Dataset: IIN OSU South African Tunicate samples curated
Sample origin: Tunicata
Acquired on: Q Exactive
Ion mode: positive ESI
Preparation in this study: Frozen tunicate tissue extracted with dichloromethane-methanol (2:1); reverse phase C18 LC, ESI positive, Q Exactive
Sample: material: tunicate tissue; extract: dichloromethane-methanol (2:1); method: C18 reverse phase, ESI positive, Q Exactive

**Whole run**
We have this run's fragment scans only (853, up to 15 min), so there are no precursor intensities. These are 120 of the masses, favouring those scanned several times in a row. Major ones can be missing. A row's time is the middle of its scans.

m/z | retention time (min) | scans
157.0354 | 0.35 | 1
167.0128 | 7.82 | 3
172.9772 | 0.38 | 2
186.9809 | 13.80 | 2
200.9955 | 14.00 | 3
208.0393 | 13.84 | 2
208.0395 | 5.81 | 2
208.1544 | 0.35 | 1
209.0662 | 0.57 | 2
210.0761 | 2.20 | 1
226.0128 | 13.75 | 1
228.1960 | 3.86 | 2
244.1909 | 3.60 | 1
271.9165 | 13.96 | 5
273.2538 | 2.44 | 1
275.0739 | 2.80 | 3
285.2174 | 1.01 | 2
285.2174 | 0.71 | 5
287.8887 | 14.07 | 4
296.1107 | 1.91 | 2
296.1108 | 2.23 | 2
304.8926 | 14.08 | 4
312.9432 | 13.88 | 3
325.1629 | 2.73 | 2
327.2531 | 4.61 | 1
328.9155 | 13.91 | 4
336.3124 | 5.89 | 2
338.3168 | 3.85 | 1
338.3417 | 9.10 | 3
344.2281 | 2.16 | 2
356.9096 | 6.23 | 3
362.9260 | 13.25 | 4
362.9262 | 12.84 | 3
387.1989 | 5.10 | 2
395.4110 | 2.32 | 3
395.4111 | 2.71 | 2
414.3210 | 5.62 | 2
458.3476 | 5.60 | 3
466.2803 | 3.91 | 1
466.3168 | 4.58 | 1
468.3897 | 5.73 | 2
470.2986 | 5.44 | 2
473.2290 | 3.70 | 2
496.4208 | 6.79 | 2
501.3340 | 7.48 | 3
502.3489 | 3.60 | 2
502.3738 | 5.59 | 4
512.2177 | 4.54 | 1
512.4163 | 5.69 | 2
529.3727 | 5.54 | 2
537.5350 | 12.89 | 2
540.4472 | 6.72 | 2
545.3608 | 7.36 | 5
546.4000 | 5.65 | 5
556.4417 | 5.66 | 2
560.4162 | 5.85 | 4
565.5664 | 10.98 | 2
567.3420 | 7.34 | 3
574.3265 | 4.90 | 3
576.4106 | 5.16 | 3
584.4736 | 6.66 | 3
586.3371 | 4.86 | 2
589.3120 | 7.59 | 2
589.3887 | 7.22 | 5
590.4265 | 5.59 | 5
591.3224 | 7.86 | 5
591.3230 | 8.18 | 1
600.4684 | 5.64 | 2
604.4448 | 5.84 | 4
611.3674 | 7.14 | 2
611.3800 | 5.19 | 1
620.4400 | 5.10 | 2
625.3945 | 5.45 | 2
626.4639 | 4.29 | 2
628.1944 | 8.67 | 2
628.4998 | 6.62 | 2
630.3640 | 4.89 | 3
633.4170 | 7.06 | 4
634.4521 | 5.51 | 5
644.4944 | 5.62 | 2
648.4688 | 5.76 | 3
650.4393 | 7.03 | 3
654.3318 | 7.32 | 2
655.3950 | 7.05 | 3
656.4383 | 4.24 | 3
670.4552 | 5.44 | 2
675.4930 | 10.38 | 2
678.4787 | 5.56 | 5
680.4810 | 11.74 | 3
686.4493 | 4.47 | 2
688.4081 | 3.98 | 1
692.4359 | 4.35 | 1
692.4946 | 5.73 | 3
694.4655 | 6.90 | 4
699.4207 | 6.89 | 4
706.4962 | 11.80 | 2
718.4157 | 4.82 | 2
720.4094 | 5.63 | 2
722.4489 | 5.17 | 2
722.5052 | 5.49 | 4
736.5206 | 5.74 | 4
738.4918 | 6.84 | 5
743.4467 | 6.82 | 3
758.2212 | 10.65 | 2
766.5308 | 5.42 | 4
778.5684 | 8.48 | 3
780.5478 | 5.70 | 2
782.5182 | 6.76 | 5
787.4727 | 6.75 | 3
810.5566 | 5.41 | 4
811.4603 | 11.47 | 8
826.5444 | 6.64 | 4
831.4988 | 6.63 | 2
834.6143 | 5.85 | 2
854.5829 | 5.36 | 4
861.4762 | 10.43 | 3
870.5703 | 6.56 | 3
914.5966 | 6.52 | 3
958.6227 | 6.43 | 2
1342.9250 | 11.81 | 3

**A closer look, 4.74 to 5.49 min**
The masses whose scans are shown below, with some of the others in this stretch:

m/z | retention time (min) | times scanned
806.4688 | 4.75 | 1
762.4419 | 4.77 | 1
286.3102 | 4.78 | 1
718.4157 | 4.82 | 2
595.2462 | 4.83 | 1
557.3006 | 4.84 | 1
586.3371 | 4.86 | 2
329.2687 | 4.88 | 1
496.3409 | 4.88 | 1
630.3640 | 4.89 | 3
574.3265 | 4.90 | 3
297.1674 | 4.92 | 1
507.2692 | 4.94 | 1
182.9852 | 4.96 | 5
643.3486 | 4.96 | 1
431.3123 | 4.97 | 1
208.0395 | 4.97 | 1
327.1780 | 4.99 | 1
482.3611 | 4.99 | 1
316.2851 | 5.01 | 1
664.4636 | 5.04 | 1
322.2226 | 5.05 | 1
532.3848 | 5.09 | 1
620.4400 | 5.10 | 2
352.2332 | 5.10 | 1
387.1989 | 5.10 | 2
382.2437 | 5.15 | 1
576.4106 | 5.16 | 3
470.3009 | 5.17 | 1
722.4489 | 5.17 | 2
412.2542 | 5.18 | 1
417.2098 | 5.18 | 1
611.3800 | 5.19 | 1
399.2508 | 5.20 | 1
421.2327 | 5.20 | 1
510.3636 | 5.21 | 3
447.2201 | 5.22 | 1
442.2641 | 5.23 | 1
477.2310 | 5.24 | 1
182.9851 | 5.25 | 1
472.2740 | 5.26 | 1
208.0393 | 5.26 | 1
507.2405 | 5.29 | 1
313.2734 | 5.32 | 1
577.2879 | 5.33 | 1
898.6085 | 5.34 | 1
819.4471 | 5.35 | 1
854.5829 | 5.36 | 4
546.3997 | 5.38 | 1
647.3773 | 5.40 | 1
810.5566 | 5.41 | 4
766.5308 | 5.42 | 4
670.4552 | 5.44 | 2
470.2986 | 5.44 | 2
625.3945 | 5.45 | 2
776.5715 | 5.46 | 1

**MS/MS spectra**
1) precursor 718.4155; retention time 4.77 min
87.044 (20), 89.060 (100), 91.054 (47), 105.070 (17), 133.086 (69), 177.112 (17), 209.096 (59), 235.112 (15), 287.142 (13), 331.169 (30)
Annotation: Formula candidates: C39H60NO11+ 0.57. The first would be C39H56O11 as [M+NH4]+. Under C39H60NO11+: peaks explained: 331.169 C23H23O2+, 287.142 C21H19O+, 235.112 C17H15O+, 209.096 C15H13O+, 105.070 C8H9+, 91.054 C7H7+, 87.044 C4H7O2+. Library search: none.

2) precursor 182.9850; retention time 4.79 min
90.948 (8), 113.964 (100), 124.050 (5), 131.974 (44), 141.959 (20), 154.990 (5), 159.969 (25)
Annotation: Reads as inorganic or metal-containing ion.

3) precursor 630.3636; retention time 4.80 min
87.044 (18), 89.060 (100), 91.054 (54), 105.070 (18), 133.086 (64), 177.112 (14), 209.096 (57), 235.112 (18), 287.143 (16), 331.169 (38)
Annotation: Formula candidates: C35H52NO9+ 0.87. The first would be C35H48O9 as [M+NH4]+. Under C35H52NO9+: fragments: 331.169 C23H23O2+, 287.143 C21H19O+, 235.112 C17H15O+, 209.096 C15H13O+, 105.070 C8H9+, 91.054 C7H7+, 87.044 C4H7O2+. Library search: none.

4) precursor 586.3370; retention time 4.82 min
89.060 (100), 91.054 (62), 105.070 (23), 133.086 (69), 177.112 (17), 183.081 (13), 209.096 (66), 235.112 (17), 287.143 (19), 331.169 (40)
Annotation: Formula candidates: C33H48NO8+ 0.79. Under C33H48NO8+: assigned ions: 287.143 C21H19O+, 235.112 C17H15O+, 209.096 C15H13O+, 183.081 C13H11O+, 105.070 C8H9+, 91.054 C7H7+. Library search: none.

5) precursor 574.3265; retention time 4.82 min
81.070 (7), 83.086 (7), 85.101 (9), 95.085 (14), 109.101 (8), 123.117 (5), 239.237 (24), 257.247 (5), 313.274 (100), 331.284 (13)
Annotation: Tentatively the lipid SQMG 16:0 (C25H48O11S, [M+NH4]+).
Fragment ions:
331.284 = C19H39O4+
313.274 = C19H37O3+
257.247 = C16H33O2+
239.237 = C16H31O+
123.117 = C9H15+
109.101 = C8H13+
95.085 = C7H11+
85.101 = C6H13+
83.086 = C6H11+
81.070 = C6H9+

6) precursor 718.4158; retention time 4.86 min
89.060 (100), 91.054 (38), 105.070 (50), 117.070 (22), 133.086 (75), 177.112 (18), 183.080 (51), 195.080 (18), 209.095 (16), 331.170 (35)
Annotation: Low-mass fragments fit 133.086 C6H13O3+, 117.070 C9H9+, 105.070 C8H9+, 91.054 C7H7+, 89.060 C4H9O2+. Often a marker: 133.086 (polyethylene glycol unit), 91.054 (benzyl or tropylium), 89.060 (polyethylene glycol unit); isomers are possible. No formula scored well. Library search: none.

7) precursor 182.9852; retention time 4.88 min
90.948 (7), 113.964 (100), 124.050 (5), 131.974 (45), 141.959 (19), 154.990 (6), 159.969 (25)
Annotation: Reads as inorganic or metal-containing ion.

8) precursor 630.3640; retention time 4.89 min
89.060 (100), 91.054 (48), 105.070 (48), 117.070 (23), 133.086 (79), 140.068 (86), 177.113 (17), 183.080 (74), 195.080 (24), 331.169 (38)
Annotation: Low-mass fragments fit 133.086 C6H13O3+, 117.070 C9H9+, 105.070 C8H9+, 91.054 C7H7+, 89.060 C4H9O2+. Often a marker: 133.086 (polyethylene glycol unit), 91.054 (benzyl or tropylium), 89.060 (polyethylene glycol unit); isomers are possible. No formula scored well. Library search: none.

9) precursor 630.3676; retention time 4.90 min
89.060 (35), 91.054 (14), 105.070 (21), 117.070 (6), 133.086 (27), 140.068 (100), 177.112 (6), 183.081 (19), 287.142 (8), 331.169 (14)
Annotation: Low-mass fragments fit 133.086 C6H13O3+, 117.070 C9H9+, 105.070 C8H9+, 91.054 C7H7+, 89.060 C4H9O2+. Often a marker: 133.086 (polyethylene glycol unit), 89.060 (polyethylene glycol unit); isomers are possible. No formula scored well. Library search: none.

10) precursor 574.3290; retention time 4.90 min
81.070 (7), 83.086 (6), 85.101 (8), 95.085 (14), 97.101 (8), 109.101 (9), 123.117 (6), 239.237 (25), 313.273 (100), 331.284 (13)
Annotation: Tentatively the lipid SQMG 16:0 (C25H48O11S, [M+NH4]+).
Fragment ions:
331.284 = C19H39O4+
313.273 = C19H37O3+
239.237 = C16H31O+
123.117 = C9H15+
109.101 = C8H13+
97.101 = C7H13+
95.085 = C7H11+
85.101 = C6H13+
83.086 = C6H11+
81.070 = C6H9+

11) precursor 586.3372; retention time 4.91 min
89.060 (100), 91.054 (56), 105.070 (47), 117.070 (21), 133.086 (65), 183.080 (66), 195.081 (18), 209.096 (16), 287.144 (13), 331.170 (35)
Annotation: Low-mass fragments fit 133.086 C6H13O3+, 117.070 C9H9+, 105.070 C8H9+, 91.054 C7H7+, 89.060 C4H9O2+. Often a marker: 133.086 (polyethylene glycol unit), 91.054 (benzyl or tropylium), 89.060 (polyethylene glycol unit); isomers are possible. No formula scored well. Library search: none.

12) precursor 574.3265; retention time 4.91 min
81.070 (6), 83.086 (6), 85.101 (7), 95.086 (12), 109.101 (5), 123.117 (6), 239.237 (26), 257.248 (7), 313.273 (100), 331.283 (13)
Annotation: Tentatively the lipid SQMG 16:0 (C25H48O11S, [M+NH4]+).
Fragment ions:
331.283 = C19H39O4+
313.273 = C19H37O3+
257.248 = C16H33O2+
239.237 = C16H31O+
123.117 = C9H15+
109.101 = C8H13+
95.086 = C7H11+
85.101 = C6H13+
83.086 = C6H11+
81.070 = C6H9+

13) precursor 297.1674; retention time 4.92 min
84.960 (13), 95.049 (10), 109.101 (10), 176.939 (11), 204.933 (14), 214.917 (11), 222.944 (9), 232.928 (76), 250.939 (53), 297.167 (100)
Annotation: Reads as inorganic or metal-containing ion.

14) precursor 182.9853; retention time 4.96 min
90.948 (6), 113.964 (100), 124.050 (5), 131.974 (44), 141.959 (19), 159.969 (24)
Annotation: Reads as inorganic or metal-containing ion.

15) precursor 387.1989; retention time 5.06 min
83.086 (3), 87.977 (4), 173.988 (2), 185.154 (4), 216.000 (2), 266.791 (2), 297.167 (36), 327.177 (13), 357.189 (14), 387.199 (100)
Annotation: Ion formula probably C17H32NaO8+.
Fragment ions:
387.199 = C17H32NaO8+ precursor
357.189 = C16H30NaO7+ (loss of CH2O)
327.177 = C15H28NaO6+ (loss of C2H4O2)
297.167 = C14H26NaO5+ (loss of C3H6O3)
185.154 = C11H21O2+
83.086 = C6H11+

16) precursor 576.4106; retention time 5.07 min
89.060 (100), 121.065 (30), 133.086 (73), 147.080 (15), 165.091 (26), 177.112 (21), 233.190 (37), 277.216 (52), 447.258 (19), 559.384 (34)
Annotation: Tentatively Anapoe-X-114, CC(C)(C)CC(C)(C)c1ccc(OCCOCCOCCOCCOCCOCCOCCOCCO)cc1 (C30H54O9, [M+NH4]+).
Chance of each structure for C30H54O9 [M+NH4]+:
0.53 Anapoe-X-114, CC(C)(C)CC(C)(C)c1ccc(OCCOCCOCCOCCOCCOCCOCCOCCO)cc1
0.11 CCCCCCCCc1ccc(OCCOCCOCCOCCOCCOCCOCCOCCO)cc1
0.36 something else
Fragment ions:
559.384 = C30H55O9+ (loss of NH3)
447.258 = C22H39O9+
277.216 = C18H29O2+
233.190 = C16H25O+
177.112 = C8H17O4+
165.091 = C10H13O2+
147.080 = C10H11O+
133.086 = C6H13O3+
121.065 = C8H9O+
89.060 = C4H9O2+

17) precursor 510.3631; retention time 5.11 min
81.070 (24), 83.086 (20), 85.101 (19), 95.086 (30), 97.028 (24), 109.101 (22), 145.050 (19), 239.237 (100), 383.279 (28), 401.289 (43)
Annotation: Ion C25H52NO9+, likely [M+NH4]+ of C25H48O9; structure open.
Chance of each structure for C25H48O9 [M+NH4]+:
0.14 CCCCCCCCCCCCCCCC(=O)OCC1OC(OCC(O)CO)C(O)C(O)C1O
0.03 CCCCCCCCCCCCCCCC(=O)OCC1OC(OC(CO)CO)C(O)C(O)C1O (in silico)
0.83 something else
Fragment ions:
401.289 = C22H41O6+
383.279 = C22H39O5+
239.237 = C16H31O+
145.050 = C6H9O4+
109.101 = C8H13+
97.028 = C5H5O2+
95.086 = C7H11+
85.101 = C6H13+
83.086 = C6H11+
81.070 = C6H9+

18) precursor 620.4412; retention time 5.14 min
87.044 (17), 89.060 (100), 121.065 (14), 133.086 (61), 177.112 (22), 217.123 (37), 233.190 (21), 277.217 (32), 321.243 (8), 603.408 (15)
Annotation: Low-mass fragments fit 133.086 C6H13O3+, 121.065 C8H9O+, 89.060 C4H9O2+, 87.044 C4H7O2+. Often a marker: 133.086 (polyethylene glycol unit), 89.060 (polyethylene glycol unit); isomers are possible. No formula scored well. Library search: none.

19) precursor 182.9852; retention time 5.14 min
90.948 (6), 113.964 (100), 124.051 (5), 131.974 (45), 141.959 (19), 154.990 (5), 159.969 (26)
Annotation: Reads as inorganic or metal-containing ion.

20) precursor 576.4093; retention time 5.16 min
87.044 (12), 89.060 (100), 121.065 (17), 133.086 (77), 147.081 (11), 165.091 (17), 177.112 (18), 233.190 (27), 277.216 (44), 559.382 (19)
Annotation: Tentatively Anapoe-X-114, CC(C)(C)CC(C)(C)c1ccc(OCCOCCOCCOCCOCCOCCOCCOCCO)cc1 (C30H54O9, [M+NH4]+).
Chance of each structure for C30H54O9 [M+NH4]+:
0.52 Anapoe-X-114, CC(C)(C)CC(C)(C)c1ccc(OCCOCCOCCOCCOCCOCCOCCOCCO)cc1
0.11 CCCCCCCCc1ccc(OCCOCCOCCOCCOCCOCCOCCOCCO)cc1
0.37 something else
Fragment ions:
559.382 = C30H55O9+ (loss of NH3)
277.216 = C18H29O2+
233.190 = C16H25O+
177.112 = C8H17O4+
165.091 = C10H13O2+
147.081 = C10H11O+
133.086 = C6H13O3+
121.065 = C8H9O+
89.060 = C4H9O2+
87.044 = C4H7O2+

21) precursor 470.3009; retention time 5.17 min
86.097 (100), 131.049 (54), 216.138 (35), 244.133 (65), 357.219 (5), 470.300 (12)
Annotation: Low-mass fragments fit 86.097 C5H12N+. Often a marker: 86.097 (leucine or isoleucine immonium); isomers are possible. Formula candidates: C27H40N3O4+ 0.48. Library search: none.

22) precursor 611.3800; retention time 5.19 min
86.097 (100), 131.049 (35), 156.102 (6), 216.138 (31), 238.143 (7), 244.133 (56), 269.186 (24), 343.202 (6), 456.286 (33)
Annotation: Low-mass fragments fit 156.102 C8H14NO2+, 86.097 C5H12N+. Often a marker: 86.097 (leucine or isoleucine immonium); isomers are possible. Formula candidates: C34H51N4O6+ 0.14. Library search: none.

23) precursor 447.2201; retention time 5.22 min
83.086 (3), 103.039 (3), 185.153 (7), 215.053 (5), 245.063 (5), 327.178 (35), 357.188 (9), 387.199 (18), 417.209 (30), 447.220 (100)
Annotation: Ion C19H36NaO10+, likely [M+Na]+ of C19H36O10; structure open. This ion alone may not settle the call.
Fragment ions:
447.220 = C19H36NaO10+ precursor
417.209 = C18H34NaO9+ (loss of CH2O)
387.199 = C17H32NaO8+ (loss of C2H4O2)
357.188 = C16H30NaO7+ (loss of C3H6O3)
327.178 = C15H28NaO6+
245.063 = C8H14NaO7+
215.053 = C7H12NaO6+
185.153 = C11H21O2+
103.039 = C4H7O3+
83.086 = C6H11+

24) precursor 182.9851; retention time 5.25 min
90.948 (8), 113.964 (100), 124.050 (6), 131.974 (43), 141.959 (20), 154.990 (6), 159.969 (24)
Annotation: Reads as inorganic or metal-containing ion.

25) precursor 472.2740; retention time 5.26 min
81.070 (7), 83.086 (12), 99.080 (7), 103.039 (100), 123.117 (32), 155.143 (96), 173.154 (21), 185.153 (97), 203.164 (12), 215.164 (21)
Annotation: Ion C20H42NO11+, likely [M+NH4]+ of C20H38O11; structure open.
Fragment ions:
215.164 = C12H23O3+
203.164 = C11H23O3+
185.153 = C11H21O2+
173.154 = C10H21O2+
155.143 = C10H19O+
123.117 = C9H15+
103.039 = C4H7O3+
99.080 = C6H11O+
83.086 = C6H11+
81.070 = C6H9+

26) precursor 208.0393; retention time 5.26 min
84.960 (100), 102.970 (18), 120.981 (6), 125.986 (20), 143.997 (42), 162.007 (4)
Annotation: Probably not a sample metabolite as such: calcium adduct ion, CaC7H10N3O2+.

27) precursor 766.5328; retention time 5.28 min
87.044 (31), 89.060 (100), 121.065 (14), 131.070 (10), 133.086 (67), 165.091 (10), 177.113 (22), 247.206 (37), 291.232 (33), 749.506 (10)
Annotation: Tentatively CCCCCCCCCc1ccc(OCCOCCOCCOCCOCCOCCOCCOCCOCCOCCOCCOCCO)cc1 or a related isomer (C39H72O13, [M+NH4]+).
Chance of each structure for C39H72O13 [M+NH4]+:
0.33 CCCCCCCCCc1ccc(OCCOCCOCCOCCOCCOCCOCCOCCOCCOCCOCCOCCO)cc1
0.04 CCCCCCC(C)(C)c1ccc(OCCOCCOCCOCCOCCOCCOCCOCCOCCOCCOCCOCCO)cc1
0.63 something else
Fragment ions:
749.506 = C39H73O13+ (loss of NH3)
291.232 = C19H31O2+
247.206 = C17H27O+
177.113 = C8H17O4+
165.091 = C10H13O2+
133.086 = C6H13O3+
131.070 = C6H11O3+
121.065 = C8H9O+
89.060 = C4H9O2+
87.044 = C4H7O2+

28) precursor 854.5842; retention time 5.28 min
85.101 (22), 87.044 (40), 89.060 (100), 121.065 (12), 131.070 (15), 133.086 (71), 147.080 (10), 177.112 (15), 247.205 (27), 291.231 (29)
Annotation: Tentatively CCCCCCCCCc1ccc(OCCOCCOCCOCCOCCOCCOCCOCCOCCOCCOCCOCCOCCOCCO)cc1 or a related isomer (C43H80O15, [M+NH4]+).
Chance of each structure for C43H80O15 [M+NH4]+:
0.33 CCCCCCCCCc1ccc(OCCOCCOCCOCCOCCOCCOCCOCCOCCOCCOCCOCCOCCOCCO)cc1
0.06 CCC(C)CCC(CC)c1ccc(OCCOCCOCCOCCOCCOCCOCCOCCOCCOCCOCCOCCOCCOCCO)cc1
0.04 CCCCCCC(C)(C)c1ccc(OCCOCCOCCOCCOCCOCCOCCOCCOCCOCCOCCOCCOCCOCCO)cc1
0.57 something else
Fragment ions:
291.231 = C19H31O2+
247.205 = C17H27O+
177.112 = C8H17O4+
147.080 = C10H11O+
133.086 = C6H13O3+
131.070 = C6H11O3+
121.065 = C8H9O+
89.060 = C4H9O2+
87.044 = C4H7O2+
85.101 = C6H13+

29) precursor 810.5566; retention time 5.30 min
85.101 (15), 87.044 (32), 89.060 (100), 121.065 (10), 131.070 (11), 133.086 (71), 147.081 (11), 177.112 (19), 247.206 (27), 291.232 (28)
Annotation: Tentatively CCCCCCCCCc1ccc(OCCOCCOCCOCCOCCOCCOCCOCCOCCOCCOCCOCCOCCO)cc1 or a related isomer (C41H76O14, [M+NH4]+).
Chance of each structure for C41H76O14 [M+NH4]+:
0.23 CCCCCCCCCc1ccc(OCCOCCOCCOCCOCCOCCOCCOCCOCCOCCOCCOCCOCCO)cc1
0.05 CCCCCCC(C)(C)c1ccc(OCCOCCOCCOCCOCCOCCOCCOCCOCCOCCOCCOCCOCCO)cc1
0.05 CCC(C)CCC(CC)c1ccc(OCCOCCOCCOCCOCCOCCOCCOCCOCCOCCOCCOCCOCCO)cc1
0.03 CCCCCC(C)(CC)c1ccc(OCCOCCOCCOCCOCCOCCOCCOCCOCCOCCOCCOCCOCCO)cc1
0.64 something else
Fragment ions:
291.232 = C19H31O2+
247.206 = C17H27O+
177.112 = C8H17O4+
147.081 = C10H11O+
133.086 = C6H13O3+
131.070 = C6H11O3+
121.065 = C8H9O+
89.060 = C4H9O2+
87.044 = C4H7O2+
85.101 = C6H13+

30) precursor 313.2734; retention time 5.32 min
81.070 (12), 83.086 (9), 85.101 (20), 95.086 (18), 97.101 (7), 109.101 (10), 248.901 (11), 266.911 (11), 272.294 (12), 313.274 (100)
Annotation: Likely the lipid MG 16:0 (C19H38O4, [M+H-H2O]+).
Fragment ions:
313.274 = C19H37O3+ precursor
109.101 = C8H13+
97.101 = C7H13+
95.086 = C7H11+
85.101 = C6H13+
83.086 = C6H11+
81.070 = C6H9+

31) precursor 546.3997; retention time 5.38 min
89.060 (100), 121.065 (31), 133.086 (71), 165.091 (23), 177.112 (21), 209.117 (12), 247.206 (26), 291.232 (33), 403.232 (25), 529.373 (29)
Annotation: Tentatively CCCCCCCCCc1ccc(OCCOCCOCCOCCOCCOCCOCCO)cc1 or a related isomer (C29H52O8, [M+NH4]+). Class: Benzene and substituted derivatives.
Chance of each structure for C29H52O8 [M+NH4]+:
0.22 CCCCCCCCCc1ccc(OCCOCCOCCOCCOCCOCCOCCO)cc1
0.18 CCCCCCC(C)(C)c1ccc(OCCOCCOCCOCCOCCOCCOCCO)cc1
0.60 something else
Fragment ions:
529.373 = C29H53O8+ (loss of NH3)
403.232 = C20H35O8+
291.232 = C19H31O2+
247.206 = C17H27O+
209.117 = C12H17O3+
165.091 = C10H13O2+
121.065 = C8H9O+

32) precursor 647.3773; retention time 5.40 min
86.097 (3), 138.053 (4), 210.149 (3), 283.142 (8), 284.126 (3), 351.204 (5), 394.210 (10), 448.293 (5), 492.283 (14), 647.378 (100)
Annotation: Ion formula probably C35H52N4NaO6+.
Fragment ions:
647.378 = C35H52N4NaO6+ precursor
492.283 = C27H39N3NaO4+
448.293 = C26H39N3NaO2+
394.210 = C21H29N3NaO3+
284.126 = C15H19NNaO3+
283.142 = C15H20N2NaO2+
210.149 = C12H20NO2+
138.053 = C5H9NNaO2+
86.097 = C5H12N+

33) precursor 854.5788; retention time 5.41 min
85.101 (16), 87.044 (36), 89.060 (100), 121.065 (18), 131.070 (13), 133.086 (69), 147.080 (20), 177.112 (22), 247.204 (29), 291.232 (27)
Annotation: Tentatively CCCCCCCCCc1ccc(OCCOCCOCCOCCOCCOCCOCCOCCOCCOCCOCCOCCOCCOCCO)cc1 or a related isomer (C43H80O15, [M+NH4]+).
Chance of each structure for C43H80O15 [M+NH4]+:
0.33 CCCCCCCCCc1ccc(OCCOCCOCCOCCOCCOCCOCCOCCOCCOCCOCCOCCOCCOCCO)cc1
0.06 CCC(C)CCC(CC)c1ccc(OCCOCCOCCOCCOCCOCCOCCOCCOCCOCCOCCOCCOCCOCCO)cc1
0.04 CCCCCCC(C)(C)c1ccc(OCCOCCOCCOCCOCCOCCOCCOCCOCCOCCOCCOCCOCCOCCO)cc1
0.57 something else
Fragment ions:
291.232 = C19H31O2+
177.112 = C8H17O4+
147.080 = C10H11O+
133.086 = C6H13O3+
131.070 = C6H11O3+
121.065 = C8H9O+
89.060 = C4H9O2+
87.044 = C4H7O2+
85.101 = C6H13+

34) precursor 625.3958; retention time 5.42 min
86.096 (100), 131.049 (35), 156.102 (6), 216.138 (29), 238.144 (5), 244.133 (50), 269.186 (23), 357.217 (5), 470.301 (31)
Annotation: Low-mass fragments fit 156.102 C8H14NO2+, 86.096 C5H12N+. Often a marker: 86.096 (leucine or isoleucine immonium); isomers are possible. Formula candidates: C35H53N4O6+ 0.14. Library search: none.

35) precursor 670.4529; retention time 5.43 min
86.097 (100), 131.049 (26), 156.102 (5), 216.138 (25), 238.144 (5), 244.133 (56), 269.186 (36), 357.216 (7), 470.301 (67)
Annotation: Ion formula probably C37H60N5O6+.
Fragment ions:
470.301 = C27H40N3O4+
269.186 = C14H25N2O3+
244.133 = C15H18NO2+
238.144 = C13H20NO3+
216.138 = C14H18NO+
156.102 = C8H14NO2+
131.049 = C9H7O+
86.097 = C5H12N+

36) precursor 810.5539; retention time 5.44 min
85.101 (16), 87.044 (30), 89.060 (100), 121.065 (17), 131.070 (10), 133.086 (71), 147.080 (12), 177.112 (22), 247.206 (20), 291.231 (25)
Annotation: Tentatively CCCCCCCCCc1ccc(OCCOCCOCCOCCOCCOCCOCCOCCOCCOCCOCCOCCOCCO)cc1 or a related isomer (C41H76O14, [M+NH4]+).
Chance of each structure for C41H76O14 [M+NH4]+:
0.23 CCCCCCCCCc1ccc(OCCOCCOCCOCCOCCOCCOCCOCCOCCOCCOCCOCCOCCO)cc1
0.05 CCCCCCC(C)(C)c1ccc(OCCOCCOCCOCCOCCOCCOCCOCCOCCOCCOCCOCCOCCO)cc1
0.05 CCC(C)CCC(CC)c1ccc(OCCOCCOCCOCCOCCOCCOCCOCCOCCOCCOCCOCCOCCO)cc1
0.03 CCCCCC(C)(CC)c1ccc(OCCOCCOCCOCCOCCOCCOCCOCCOCCOCCOCCOCCOCCO)cc1
0.64 something else
Fragment ions:
291.231 = C19H31O2+
247.206 = C17H27O+
177.112 = C8H17O4+
147.080 = C10H11O+
133.086 = C6H13O3+
131.070 = C6H11O3+
121.065 = C8H9O+
89.060 = C4H9O2+
87.044 = C4H7O2+
85.101 = C6H13+

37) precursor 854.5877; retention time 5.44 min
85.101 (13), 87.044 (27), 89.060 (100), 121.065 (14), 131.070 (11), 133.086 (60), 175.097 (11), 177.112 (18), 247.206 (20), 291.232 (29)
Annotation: Tentatively CCCCCCCCCc1ccc(OCCOCCOCCOCCOCCOCCOCCOCCOCCOCCOCCOCCOCCOCCO)cc1 or a related isomer (C43H80O15, [M+NH4]+).
Chance of each structure for C43H80O15 [M+NH4]+:
0.33 CCCCCCCCCc1ccc(OCCOCCOCCOCCOCCOCCOCCOCCOCCOCCOCCOCCOCCOCCO)cc1
0.06 CCC(C)CCC(CC)c1ccc(OCCOCCOCCOCCOCCOCCOCCOCCOCCOCCOCCOCCOCCOCCO)cc1
0.04 CCCCCCC(C)(C)c1ccc(OCCOCCOCCOCCOCCOCCOCCOCCOCCOCCOCCOCCOCCOCCO)cc1
0.57 something else
Fragment ions:
291.232 = C19H31O2+
247.206 = C17H27O+
177.112 = C8H17O4+
175.097 = C8H15O4+
133.086 = C6H13O3+
131.070 = C6H11O3+
121.065 = C8H9O+
89.060 = C4H9O2+
87.044 = C4H7O2+
85.101 = C6H13+

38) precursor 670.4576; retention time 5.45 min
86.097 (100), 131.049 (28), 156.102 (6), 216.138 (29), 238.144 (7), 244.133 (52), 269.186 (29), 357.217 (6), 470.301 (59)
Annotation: Ion formula probably C37H60N5O6+.
Fragment ions:
470.301 = C27H40N3O4+
357.217 = C21H29N2O3+
269.186 = C14H25N2O3+
244.133 = C15H18NO2+
238.144 = C13H20NO3+
216.138 = C14H18NO+
156.102 = C8H14NO2+
131.049 = C9H7O+
86.097 = C5H12N+

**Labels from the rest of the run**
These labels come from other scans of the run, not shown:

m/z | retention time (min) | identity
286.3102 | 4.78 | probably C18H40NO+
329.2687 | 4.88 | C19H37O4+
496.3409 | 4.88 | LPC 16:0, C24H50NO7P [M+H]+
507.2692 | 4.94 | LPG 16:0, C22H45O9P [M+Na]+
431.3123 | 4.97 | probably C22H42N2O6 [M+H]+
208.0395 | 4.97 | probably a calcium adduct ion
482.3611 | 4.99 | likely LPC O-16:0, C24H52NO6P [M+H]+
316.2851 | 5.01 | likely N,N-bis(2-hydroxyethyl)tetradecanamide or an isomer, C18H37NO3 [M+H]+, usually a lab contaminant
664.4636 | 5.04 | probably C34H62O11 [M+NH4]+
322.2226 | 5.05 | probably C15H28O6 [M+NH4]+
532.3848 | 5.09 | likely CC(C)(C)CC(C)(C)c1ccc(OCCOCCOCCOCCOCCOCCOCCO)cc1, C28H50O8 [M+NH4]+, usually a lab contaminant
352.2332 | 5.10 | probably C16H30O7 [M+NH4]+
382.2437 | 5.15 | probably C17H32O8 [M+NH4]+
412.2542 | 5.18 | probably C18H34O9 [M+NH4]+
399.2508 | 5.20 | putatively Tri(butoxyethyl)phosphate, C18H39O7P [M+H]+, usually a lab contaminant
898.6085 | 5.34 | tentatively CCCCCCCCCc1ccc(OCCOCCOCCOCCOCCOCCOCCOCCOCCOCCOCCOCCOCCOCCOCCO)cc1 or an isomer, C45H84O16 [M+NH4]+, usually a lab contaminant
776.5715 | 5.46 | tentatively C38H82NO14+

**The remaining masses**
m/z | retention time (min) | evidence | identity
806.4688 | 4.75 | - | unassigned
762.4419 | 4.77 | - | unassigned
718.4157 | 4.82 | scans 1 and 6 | unassigned
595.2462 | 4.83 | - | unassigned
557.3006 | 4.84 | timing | probably [M+H]+ of the molecule that gives 574.3265 (tentatively SQMG 16:0)
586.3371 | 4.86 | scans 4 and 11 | unassigned
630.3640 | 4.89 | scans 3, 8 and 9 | unassigned
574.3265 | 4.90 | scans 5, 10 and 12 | tentatively SQMG 16:0, C25H48O11S [M+NH4]+
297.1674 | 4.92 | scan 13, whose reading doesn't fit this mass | unassigned
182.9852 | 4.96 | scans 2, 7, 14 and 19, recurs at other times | probably an inorganic or metal-containing ion (perhaps background, or a peak's tail)
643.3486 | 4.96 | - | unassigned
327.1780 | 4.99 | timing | probably [M+Na]+ of the molecule that gives 322.2226 (C15H28O6)
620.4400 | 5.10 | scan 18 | unassigned
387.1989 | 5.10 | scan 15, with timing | probably [M+Na]+ of the molecule that gives 382.2437 (C17H32O8)
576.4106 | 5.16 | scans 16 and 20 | tentatively Anapoe-X-114, C30H54O9 [M+NH4]+, usually a lab contaminant
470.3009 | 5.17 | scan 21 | unassigned
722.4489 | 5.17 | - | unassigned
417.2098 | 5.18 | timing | probably [M+Na]+ of the molecule that gives 412.2542 (C18H34O9)
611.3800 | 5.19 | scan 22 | unassigned
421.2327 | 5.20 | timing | probably [M+Na]+ of the molecule that gives 399.2508 (putatively Tri(butoxyethyl)phosphate), usually a lab contaminant
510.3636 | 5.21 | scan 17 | probably C25H48O9 [M+NH4]+
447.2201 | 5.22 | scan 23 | probably C19H36O10 [M+Na]+
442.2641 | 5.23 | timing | probably [M+NH4]+ of the molecule that gives 447.2201 (C19H36O10)
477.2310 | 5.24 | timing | probably [M+Na]+ of the molecule that gives 472.2740 (C20H38O11)
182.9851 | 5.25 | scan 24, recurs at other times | probably an inorganic or metal-containing ion (perhaps background, or a peak's tail)
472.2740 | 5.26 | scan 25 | probably C20H38O11 [M+NH4]+
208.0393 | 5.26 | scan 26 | probably a calcium adduct ion
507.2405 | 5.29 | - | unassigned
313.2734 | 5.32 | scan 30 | likely MG 16:0, C19H38O4 [M+H-H2O]+
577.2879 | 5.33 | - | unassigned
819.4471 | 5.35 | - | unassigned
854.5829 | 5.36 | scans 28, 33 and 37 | tentatively CCCCCCCCCc1ccc(OCCOCCOCCOCCOCCOCCOCCOCCOCCOCCOCCOCCOCCOCCO)cc1 or an isomer, C43H80O15 [M+NH4]+, usually a lab contaminant
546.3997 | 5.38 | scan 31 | tentatively CCCCCCCCCc1ccc(OCCOCCOCCOCCOCCOCCOCCO)cc1 or an isomer, C29H52O8 [M+NH4]+, usually a lab contaminant
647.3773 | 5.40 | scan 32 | tentatively C35H52N4NaO6+
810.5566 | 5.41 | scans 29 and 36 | tentatively CCCCCCCCCc1ccc(OCCOCCOCCOCCOCCOCCOCCOCCOCCOCCOCCOCCOCCO)cc1 or an isomer, C41H76O14 [M+NH4]+, usually a lab contaminant
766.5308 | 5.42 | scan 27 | tentatively CCCCCCCCCc1ccc(OCCOCCOCCOCCOCCOCCOCCOCCOCCOCCOCCOCCO)cc1 or an isomer, C39H72O13 [M+NH4]+, usually a lab contaminant
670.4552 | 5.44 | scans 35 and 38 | tentatively C37H60N5O6+
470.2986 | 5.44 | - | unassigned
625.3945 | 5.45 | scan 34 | unassigned

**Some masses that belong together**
- At 4.90 min, 2 masses probably come from one molecule, tentatively SQMG 16:0 (C25H48O11S): 574.3265 [M+NH4]+ and 557.3006 [M+H]+.
- At 5.05 min, 2 masses probably come from one molecule, C15H28O6: 322.2226 [M+NH4]+ and 327.1780 [M+Na]+.
- At 5.15 min, 2 masses probably come from one molecule, C17H32O8: 382.2437 [M+NH4]+ and 387.1989 [M+Na]+.
- At 5.18 min, 2 masses probably come from one molecule, C18H34O9: 412.2542 [M+NH4]+ and 417.2098 [M+Na]+.
- At 5.20 min, 2 masses probably come from one molecule, putatively Tri(butoxyethyl)phosphate (C18H39O7P), usually a lab contaminant: 399.2508 [M+H]+ and 421.2327 [M+Na]+.
- At 5.22 min, 2 masses probably come from one molecule, C19H36O10: 447.2201 [M+Na]+ and 442.2641 [M+NH4]+.
- At 5.26 min, 2 masses probably come from one molecule, C20H38O11: 472.2740 [M+NH4]+ and 477.2310 [M+Na]+.